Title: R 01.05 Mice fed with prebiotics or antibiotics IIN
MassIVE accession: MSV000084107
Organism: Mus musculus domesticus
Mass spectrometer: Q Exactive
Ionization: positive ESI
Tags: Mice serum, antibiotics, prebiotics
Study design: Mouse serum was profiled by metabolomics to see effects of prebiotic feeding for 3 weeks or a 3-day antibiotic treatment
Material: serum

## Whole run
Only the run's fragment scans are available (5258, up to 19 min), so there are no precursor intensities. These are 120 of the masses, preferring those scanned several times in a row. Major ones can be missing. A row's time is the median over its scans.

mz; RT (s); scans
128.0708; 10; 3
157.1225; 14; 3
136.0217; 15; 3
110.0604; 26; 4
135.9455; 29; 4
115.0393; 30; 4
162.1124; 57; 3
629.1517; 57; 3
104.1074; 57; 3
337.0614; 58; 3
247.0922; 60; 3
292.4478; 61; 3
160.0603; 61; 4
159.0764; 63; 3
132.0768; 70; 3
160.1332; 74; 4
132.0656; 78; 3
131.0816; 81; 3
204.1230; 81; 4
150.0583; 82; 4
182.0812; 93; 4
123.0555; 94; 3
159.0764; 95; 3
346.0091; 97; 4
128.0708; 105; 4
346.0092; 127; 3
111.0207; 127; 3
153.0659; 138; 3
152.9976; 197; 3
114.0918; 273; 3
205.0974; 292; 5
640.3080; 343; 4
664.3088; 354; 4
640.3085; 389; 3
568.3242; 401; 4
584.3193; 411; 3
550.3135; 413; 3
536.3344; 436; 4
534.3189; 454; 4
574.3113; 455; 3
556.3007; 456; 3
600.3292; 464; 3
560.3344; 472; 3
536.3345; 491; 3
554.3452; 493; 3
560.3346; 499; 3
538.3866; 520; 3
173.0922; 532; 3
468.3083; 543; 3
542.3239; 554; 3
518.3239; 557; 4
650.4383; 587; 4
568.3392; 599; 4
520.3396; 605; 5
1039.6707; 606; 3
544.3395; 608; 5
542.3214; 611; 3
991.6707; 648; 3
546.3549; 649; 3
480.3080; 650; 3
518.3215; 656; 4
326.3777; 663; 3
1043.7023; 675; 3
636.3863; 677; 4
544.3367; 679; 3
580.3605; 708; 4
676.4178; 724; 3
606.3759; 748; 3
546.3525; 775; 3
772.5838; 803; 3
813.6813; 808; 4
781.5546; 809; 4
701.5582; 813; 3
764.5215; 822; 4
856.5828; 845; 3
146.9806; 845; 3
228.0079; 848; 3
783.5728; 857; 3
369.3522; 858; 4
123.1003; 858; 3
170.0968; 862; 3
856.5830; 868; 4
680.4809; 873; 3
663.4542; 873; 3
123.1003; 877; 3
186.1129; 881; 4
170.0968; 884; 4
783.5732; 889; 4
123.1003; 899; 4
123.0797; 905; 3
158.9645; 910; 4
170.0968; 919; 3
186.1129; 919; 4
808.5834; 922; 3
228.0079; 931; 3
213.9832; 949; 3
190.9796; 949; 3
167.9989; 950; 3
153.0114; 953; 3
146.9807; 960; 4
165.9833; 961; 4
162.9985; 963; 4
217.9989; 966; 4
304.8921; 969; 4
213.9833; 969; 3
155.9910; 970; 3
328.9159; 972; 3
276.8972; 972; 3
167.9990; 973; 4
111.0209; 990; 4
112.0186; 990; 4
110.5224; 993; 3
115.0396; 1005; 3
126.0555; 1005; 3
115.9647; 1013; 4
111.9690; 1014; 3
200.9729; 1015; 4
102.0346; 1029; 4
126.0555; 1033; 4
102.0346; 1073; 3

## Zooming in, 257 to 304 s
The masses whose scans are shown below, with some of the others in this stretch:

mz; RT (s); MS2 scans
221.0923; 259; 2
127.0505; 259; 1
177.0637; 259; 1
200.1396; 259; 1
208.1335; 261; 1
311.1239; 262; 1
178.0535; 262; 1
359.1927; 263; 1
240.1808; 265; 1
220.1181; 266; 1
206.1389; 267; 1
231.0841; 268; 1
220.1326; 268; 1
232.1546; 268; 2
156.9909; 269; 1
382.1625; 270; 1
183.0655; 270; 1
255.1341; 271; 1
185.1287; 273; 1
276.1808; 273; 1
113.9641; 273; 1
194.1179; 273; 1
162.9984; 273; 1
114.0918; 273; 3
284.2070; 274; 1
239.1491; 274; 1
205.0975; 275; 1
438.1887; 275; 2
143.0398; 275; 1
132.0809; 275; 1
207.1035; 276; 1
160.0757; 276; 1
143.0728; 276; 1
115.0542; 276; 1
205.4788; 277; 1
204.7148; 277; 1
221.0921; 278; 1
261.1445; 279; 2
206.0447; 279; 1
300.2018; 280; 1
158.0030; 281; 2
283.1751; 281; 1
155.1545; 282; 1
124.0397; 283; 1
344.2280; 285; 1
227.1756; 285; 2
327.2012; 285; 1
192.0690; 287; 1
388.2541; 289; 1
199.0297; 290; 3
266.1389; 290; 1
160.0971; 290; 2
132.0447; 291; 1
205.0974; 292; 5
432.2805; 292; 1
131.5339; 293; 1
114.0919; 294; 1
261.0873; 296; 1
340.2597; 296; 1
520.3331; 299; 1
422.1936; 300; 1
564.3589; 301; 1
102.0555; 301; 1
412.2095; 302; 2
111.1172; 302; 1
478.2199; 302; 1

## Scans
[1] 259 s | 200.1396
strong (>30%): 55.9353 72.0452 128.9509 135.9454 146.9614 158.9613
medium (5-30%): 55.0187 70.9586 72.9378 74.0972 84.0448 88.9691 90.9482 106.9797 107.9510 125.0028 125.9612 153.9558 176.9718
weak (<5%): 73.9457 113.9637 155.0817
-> Reads as inorganic or metal-containing ion. This scan alone may not settle the call. Estimated probability 0.78.

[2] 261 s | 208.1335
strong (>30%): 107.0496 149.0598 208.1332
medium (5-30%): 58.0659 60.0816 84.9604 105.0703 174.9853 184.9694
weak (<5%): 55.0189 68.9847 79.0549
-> The ion is C12H18NO2+. This scan alone may not settle the call. Estimated probability 0.95.
Peaks: 58.0659 C3H8N+ (loss of C9H10O2); 60.0816 C3H10N+ (loss of C9H8O2); 105.0703 C8H9+ (loss of C4H9NO2); 107.0496 C7H7O+ (loss of C5H11NO); 149.0598 C9H9O2+ (loss of C3H9N); 208.1332 C12H18NO2+ (precursor)

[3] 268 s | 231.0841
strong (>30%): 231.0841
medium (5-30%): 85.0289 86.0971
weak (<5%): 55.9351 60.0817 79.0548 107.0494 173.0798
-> Small ions: 107.0494 C7H7O+, 79.0548 C6H7+. No formula scored well. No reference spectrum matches.

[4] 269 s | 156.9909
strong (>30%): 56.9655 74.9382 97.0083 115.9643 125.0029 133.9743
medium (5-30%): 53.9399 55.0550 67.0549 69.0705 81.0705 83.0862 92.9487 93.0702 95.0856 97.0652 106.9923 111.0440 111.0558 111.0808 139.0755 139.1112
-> Reads as inorganic or metal-containing ion. This scan alone may not settle the call. Estimated probability 0.78.

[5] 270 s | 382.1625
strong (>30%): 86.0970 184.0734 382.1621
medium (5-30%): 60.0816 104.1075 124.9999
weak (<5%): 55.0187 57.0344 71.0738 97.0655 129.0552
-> Best ion formula, uncertain: C15H29NO8P+. Estimated probability 0.75.
Peaks: 55.0187 C3H3O+; 60.0816 C3H10N+; 86.0970 C5H12N+; 97.0655 C6H9O+; 104.1075 C5H14NO+; 124.9999 C2H6O4P+; 129.0552 C6H9O3+; 184.0734 C5H15NO4P+ (loss of C10H14O4); 382.1621 C15H29NO8P+ (precursor)

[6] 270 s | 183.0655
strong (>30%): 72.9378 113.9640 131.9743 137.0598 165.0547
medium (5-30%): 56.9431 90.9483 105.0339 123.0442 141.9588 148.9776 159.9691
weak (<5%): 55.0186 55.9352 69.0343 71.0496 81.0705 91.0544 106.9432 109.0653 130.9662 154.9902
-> Ion C9H11O4+, likely [M+H]+ of C9H10O4; structure open. Much of the strong signal is not assigned to this ion.

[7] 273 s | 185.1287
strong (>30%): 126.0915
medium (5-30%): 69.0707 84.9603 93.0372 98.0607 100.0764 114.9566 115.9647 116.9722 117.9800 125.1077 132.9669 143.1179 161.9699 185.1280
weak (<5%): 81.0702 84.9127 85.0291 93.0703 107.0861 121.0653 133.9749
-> Tentatively N-[3-(2-oxopyrrolidin-1-yl)propyl]acetamide, CC(=O)NCCCN1CCCC1=O (C9H16N2O2, [M+H]+). Estimated probability 0.66.
Structure candidates for C9H16N2O2 [M+H]+, most likely first: N-[3-(2-oxopyrrolidin-1-yl)propyl]acetamide, CC(=O)NCCCN1CCCC1=O 66%; not listed 34%
Peaks: 69.0707 C5H9+ (loss of C4H8N2O2); 93.0703 C7H9+ (loss of C2H8N2O2); 98.0607 C5H8NO+ (loss of C4H9NO); 100.0764 C5H10NO+ (loss of C4H7NO); 121.0653 C8H9O+; 125.1077 C7H13N2+ (loss of C2H4O2); 126.0915 C7H12NO+ (loss of C2H5NO); 143.1179 C7H15N2O+ (loss of C2H2O); 185.1280 C9H17N2O2+ (precursor)

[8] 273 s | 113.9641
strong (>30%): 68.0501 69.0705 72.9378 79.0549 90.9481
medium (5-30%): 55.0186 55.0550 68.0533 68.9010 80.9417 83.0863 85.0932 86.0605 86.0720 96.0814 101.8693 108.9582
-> Reads as iron adduct ion (FeC2H4NO+). Estimated probability 0.97.

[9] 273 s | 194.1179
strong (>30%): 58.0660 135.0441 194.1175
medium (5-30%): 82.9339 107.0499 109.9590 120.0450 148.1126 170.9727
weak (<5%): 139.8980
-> Tentatively (4-carboxyphenyl)methyl-trimethylazanium, C[N+](C)(C)Cc1ccc(C(=O)O)cc1 (C11H16NO2, [M]+). Estimated probability 0.56.
Structure candidates for C11H16NO2 [M]+, most likely first: (4-carboxyphenyl)methyl-trimethylazanium, C[N+](C)(C)Cc1ccc(C(=O)O)cc1 56%; (3-carboxyphenyl)methyl-trimethylazanium, C[N+](C)(C)Cc1cccc(C(=O)O)c1 6%; not listed 38%
Peaks: 58.0660 C3H8N+ (loss of C8H8O2); 107.0499 C7H7O+ (loss of C4H9NO); 120.0450 C7H6NO+ (loss of C4H10O); 135.0441 C8H7O2+ (loss of C3H9N); 148.1126 C10H14N+ (loss of CH2O2); 194.1175 C11H16NO2+ (precursor)

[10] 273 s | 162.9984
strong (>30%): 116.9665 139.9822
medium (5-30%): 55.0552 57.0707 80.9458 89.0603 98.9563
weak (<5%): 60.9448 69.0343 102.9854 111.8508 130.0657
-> Reads as inorganic or metal-containing ion. Estimated probability 0.80.

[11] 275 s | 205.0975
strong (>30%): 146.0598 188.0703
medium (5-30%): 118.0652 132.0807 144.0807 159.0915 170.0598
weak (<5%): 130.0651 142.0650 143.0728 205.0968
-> Ion C11H13N2O2+, likely [M+H]+ of C11H12N2O2; structure open. This scan alone may not settle the call. Estimated probability 0.81.
Peaks: 118.0652 C8H8N+ (loss of C3H5NO2); 132.0807 C9H10N+ (loss of C2H3NO2); 144.0807 C10H10N+ (loss of CH3NO2); 146.0598 C9H8NO+ (loss of C2H5NO); 159.0915 C10H11N2+ (loss of CH2O2); 170.0598 C11H8NO+ (loss of H2O + NH3); 205.0968 C11H13N2O2+ (precursor)

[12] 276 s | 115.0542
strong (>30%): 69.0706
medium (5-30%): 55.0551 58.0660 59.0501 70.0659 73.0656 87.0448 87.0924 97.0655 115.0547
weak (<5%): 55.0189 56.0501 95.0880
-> No formula scored well. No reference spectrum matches.

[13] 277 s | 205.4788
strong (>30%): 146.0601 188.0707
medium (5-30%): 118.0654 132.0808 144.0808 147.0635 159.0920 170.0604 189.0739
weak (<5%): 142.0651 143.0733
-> No formula scored well. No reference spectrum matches.

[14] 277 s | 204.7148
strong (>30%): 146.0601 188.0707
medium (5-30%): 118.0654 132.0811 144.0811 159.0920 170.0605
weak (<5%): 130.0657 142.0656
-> No formula scored well. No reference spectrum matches.

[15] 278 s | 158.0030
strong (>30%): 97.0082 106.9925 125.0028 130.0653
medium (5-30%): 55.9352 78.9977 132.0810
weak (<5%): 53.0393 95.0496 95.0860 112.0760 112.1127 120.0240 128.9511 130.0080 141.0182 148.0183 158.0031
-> No formula scored well. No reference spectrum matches.

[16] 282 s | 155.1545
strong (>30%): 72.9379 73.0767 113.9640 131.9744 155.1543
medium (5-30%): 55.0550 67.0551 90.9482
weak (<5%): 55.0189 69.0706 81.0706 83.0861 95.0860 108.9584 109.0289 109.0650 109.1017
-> The ion is C9H19N2+. This scan alone may not settle the call. Much of the strong signal is not assigned to this ion.

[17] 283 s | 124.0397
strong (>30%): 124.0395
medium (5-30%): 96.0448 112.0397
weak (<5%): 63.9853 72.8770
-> Best ion formula, uncertain: C6H6NO2+. Estimated probability 0.55.
Structure candidates for C6H5NO2 [M+H]+, most likely first: Picolinic acid, O=C(O)c1ccccn1 18%; not listed 82%
Peaks: 96.0448 C5H6NO+ (loss of CO); 124.0395 C6H6NO2+ (precursor)

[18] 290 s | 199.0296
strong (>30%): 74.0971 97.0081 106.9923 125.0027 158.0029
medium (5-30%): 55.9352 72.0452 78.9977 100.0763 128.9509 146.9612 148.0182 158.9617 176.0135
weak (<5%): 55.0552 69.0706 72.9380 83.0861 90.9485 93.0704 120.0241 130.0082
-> Small ions: 72.0452 C3H6NO+. No formula scored well. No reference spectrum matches.

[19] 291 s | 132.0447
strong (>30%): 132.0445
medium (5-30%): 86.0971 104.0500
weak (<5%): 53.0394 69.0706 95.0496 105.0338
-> Ion C8H6NO+, likely [M+H]+ of C8H5NO; structure open.

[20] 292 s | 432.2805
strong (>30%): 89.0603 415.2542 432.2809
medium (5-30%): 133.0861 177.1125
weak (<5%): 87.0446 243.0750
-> [M+NH4]+ of C18H38O10, probably Nonaethylene glycol, OCCOCCOCCOCCOCCOCCOCCOCCOCCO. Estimated probability 0.87. Class: Organooxygen compounds.
Structure candidates for C18H38O10 [M+NH4]+, most likely first: Nonaethylene glycol, OCCOCCOCCOCCOCCOCCOCCOCCOCCO 87%; not listed 13%
Peaks: 87.0446 C4H7O2+; 89.0603 C4H9O2+ (*CCOCCO); 133.0861 C6H13O3+ (*CCOCCOCCO); 177.1125 C8H17O4+ (*CCOCCOCCOCCO); 415.2542 C18H39O10+ (loss of NH3); 432.2809 C18H42NO10+ (precursor)

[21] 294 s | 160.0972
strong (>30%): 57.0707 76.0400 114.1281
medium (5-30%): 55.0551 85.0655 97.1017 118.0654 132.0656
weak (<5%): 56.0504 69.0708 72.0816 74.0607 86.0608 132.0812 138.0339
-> Ion C7H14NO3+, likely [M+H]+ of C7H13NO3; structure open. Much of the strong signal is not assigned to this ion.

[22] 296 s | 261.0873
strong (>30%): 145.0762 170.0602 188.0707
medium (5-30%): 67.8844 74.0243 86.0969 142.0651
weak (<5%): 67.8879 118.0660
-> [M+H]+ of C13H12N2O4, probably O=C(O)C1Cc2c([nH]c3ccccc23)C(C(=O)O)N1. Estimated probability 0.73.
Structure candidates for C13H12N2O4 [M+H]+, most likely first: O=C(O)C1Cc2c([nH]c3ccccc23)C(C(=O)O)N1 73%; not listed 27%
Peaks: 74.0243 C2H4NO2+ (loss of C11H9NO2); 142.0651 C10H8N+ (loss of C3H5NO4); 145.0762 C9H9N2+ (loss of C4H4O4); 170.0602 C11H8NO+ (loss of C2H5NO3); 188.0707 C11H10NO2+ (loss of C2H3NO2)

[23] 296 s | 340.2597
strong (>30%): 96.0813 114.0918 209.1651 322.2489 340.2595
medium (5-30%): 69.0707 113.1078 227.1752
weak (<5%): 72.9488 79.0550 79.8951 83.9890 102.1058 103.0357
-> [M+H]+ of C18H33N3O3, probably O=C1CCCCCNC(=O)CCCCCNC(=O)CCCCCN1. Estimated probability 0.75. Class: Lactams.
Structure candidates for C18H33N3O3 [M+H]+, most likely first: O=C1CCCCCNC(=O)CCCCCNC(=O)CCCCCN1 75%; not listed 25%
Peaks: 69.0707 C5H9+; 79.0550 C6H7+; 96.0813 C6H10N+; 113.1078 C6H13N2+; 114.0918 C6H12NO+; 209.1651 C12H21N2O+ (loss of C6H13NO2); 340.2595 C18H34N3O3+ (precursor)

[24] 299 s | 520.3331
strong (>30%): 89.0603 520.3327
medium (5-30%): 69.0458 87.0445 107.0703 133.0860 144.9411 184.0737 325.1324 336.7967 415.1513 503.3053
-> Tentatively undecaethylene glycol, OCCOCCOCCOCCOCCOCCOCCOCCOCCOCCOCCO (C22H46O12, [M+NH4]+). Estimated probability 0.57. Class: Organooxygen compounds.
Structure candidates for C22H46O12 [M+NH4]+, most likely first: undecaethylene glycol, OCCOCCOCCOCCOCCOCCOCCOCCOCCOCCOCCO 57%; not listed 43%
Peaks: 87.0445 C4H7O2+; 89.0603 C4H9O2+; 107.0703 C4H11O3+; 133.0860 C6H13O3+; 520.3327 C22H50NO12+ (precursor)

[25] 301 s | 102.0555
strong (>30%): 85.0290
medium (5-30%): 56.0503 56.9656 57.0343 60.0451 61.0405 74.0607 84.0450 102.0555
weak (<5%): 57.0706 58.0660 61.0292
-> Ion C4H8NO2+, likely [M+H]+ of C4H7NO2; structure open. Estimated probability 0.74.
Structure candidates for C4H7NO2 [M+H]+, most likely first: Acetoacetamide, CC(=O)CC(N)=O 27%; not listed 73%
Peaks: 56.0503 C3H6N+ (loss of CH2O2); 57.0343 C3H5O+ (loss of CH3NO); 60.0451 C2H6NO+ (loss of C2H2O); 61.0292 C2H5O2+ (loss of C2H3N); 74.0607 C3H8NO+ (loss of CO); 84.0450 C4H6NO+ (loss of H2O); 85.0290 C4H5O2+ (loss of NH3); 102.0555 C4H8NO2+ (precursor)

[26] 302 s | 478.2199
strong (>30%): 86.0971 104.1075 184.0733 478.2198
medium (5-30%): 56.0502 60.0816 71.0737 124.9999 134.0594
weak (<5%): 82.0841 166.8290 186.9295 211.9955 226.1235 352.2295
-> Small ions: 104.1075 C5H14NO+, 86.0971 C5H12N+, 60.0816 C3H10N+, 56.0502 C3H6N+. Possible markers: 104.1075 (choline). Formula candidates: C26H33NNaO6+ 0.26. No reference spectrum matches.

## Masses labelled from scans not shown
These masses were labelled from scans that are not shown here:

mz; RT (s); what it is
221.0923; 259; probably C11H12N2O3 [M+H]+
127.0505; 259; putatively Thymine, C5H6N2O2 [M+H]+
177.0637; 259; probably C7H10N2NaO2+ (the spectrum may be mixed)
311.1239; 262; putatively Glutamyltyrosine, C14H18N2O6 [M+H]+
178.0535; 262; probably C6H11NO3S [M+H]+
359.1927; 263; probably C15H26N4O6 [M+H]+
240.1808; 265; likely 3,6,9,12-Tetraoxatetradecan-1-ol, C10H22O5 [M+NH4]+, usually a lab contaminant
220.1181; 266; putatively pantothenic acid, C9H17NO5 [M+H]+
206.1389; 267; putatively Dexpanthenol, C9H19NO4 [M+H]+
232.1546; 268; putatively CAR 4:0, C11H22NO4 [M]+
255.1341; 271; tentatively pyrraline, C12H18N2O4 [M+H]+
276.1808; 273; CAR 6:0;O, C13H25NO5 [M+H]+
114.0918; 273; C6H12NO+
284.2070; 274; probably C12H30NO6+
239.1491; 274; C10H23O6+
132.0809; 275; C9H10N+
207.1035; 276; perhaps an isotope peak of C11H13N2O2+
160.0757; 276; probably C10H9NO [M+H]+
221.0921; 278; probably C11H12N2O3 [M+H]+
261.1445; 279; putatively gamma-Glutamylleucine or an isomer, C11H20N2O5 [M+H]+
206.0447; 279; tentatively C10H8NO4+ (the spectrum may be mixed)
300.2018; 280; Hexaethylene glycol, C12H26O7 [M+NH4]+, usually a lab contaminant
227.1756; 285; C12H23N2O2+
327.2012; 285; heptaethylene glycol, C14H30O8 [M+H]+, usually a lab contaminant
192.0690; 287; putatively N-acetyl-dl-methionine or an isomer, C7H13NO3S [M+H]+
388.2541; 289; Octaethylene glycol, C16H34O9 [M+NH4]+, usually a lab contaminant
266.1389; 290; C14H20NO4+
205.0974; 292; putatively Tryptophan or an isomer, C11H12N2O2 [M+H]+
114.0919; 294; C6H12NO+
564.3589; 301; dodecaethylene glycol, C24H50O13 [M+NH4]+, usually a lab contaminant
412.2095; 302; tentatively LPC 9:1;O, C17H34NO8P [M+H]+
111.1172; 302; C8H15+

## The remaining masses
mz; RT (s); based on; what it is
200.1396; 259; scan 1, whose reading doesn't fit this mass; no label
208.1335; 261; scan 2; probably C12H18NO2+
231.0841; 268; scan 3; no label
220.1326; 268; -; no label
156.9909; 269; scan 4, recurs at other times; probably an inorganic or metal-containing ion (perhaps background, or a peak's tail)
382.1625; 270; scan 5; tentatively C15H29NO8P+
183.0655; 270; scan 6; probably C9H10O4 [M+H]+ (the spectrum may be mixed)
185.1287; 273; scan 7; tentatively N-[3-(2-oxopyrrolidin-1-yl)propyl]acetamide, C9H16N2O2 [M+H]+
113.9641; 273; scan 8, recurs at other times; probably an iron adduct ion (perhaps background, or a peak's tail)
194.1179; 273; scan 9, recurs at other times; tentatively (4-carboxyphenyl)methyl-trimethylazanium, C11H16NO2 [M]+, usually a lab contaminant (perhaps background, or a peak's tail)
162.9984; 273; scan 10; probably an inorganic or metal-containing ion
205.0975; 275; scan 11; probably C11H12N2O2 [M+H]+
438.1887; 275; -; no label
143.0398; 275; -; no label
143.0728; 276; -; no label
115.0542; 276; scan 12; no label
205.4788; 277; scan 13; no label
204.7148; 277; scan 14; no label
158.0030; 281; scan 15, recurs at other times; no label (perhaps background, or a peak's tail)
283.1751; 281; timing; probably [M+H]+ of the molecule that gives 300.2018 (Hexaethylene glycol), usually a lab contaminant
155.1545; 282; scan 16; probably C9H19N2+ (the spectrum may be mixed)
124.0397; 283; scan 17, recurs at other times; tentatively C6H6NO2+ (perhaps background, or a peak's tail)
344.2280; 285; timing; probably [M+NH4]+ of the molecule that gives 327.2012 (heptaethylene glycol), usually a lab contaminant
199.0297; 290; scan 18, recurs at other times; no label (perhaps background, or a peak's tail)
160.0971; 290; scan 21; probably C7H13NO3 [M+H]+ (the spectrum may be mixed)
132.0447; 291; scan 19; probably C8H5NO [M+H]+
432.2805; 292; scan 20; likely Nonaethylene glycol, C18H38O10 [M+NH4]+, usually a lab contaminant
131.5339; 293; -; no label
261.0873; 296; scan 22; likely O=C(O)C1Cc2c([nH]c3ccccc23)C(C(=O)O)N1, C13H12N2O4 [M+H]+
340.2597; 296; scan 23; likely O=C1CCCCCNC(=O)CCCCCNC(=O)CCCCCN1, C18H33N3O3 [M+H]+, usually a lab contaminant
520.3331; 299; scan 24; tentatively undecaethylene glycol, C22H46O12 [M+NH4]+, usually a lab contaminant
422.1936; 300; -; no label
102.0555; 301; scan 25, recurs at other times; probably C4H7NO2 [M+H]+ (perhaps background, or a peak's tail)
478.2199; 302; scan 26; no label

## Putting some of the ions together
- At 280 s, 2 masses probably come from one molecule, Hexaethylene glycol (C12H26O7), usually a lab contaminant: 300.2018 [M+NH4]+ and 283.1751 [M+H]+.
- At 285 s, 2 masses probably come from one molecule, heptaethylene glycol (C14H30O8), usually a lab contaminant: 327.2012 [M+H]+ and 344.2280 [M+NH4]+.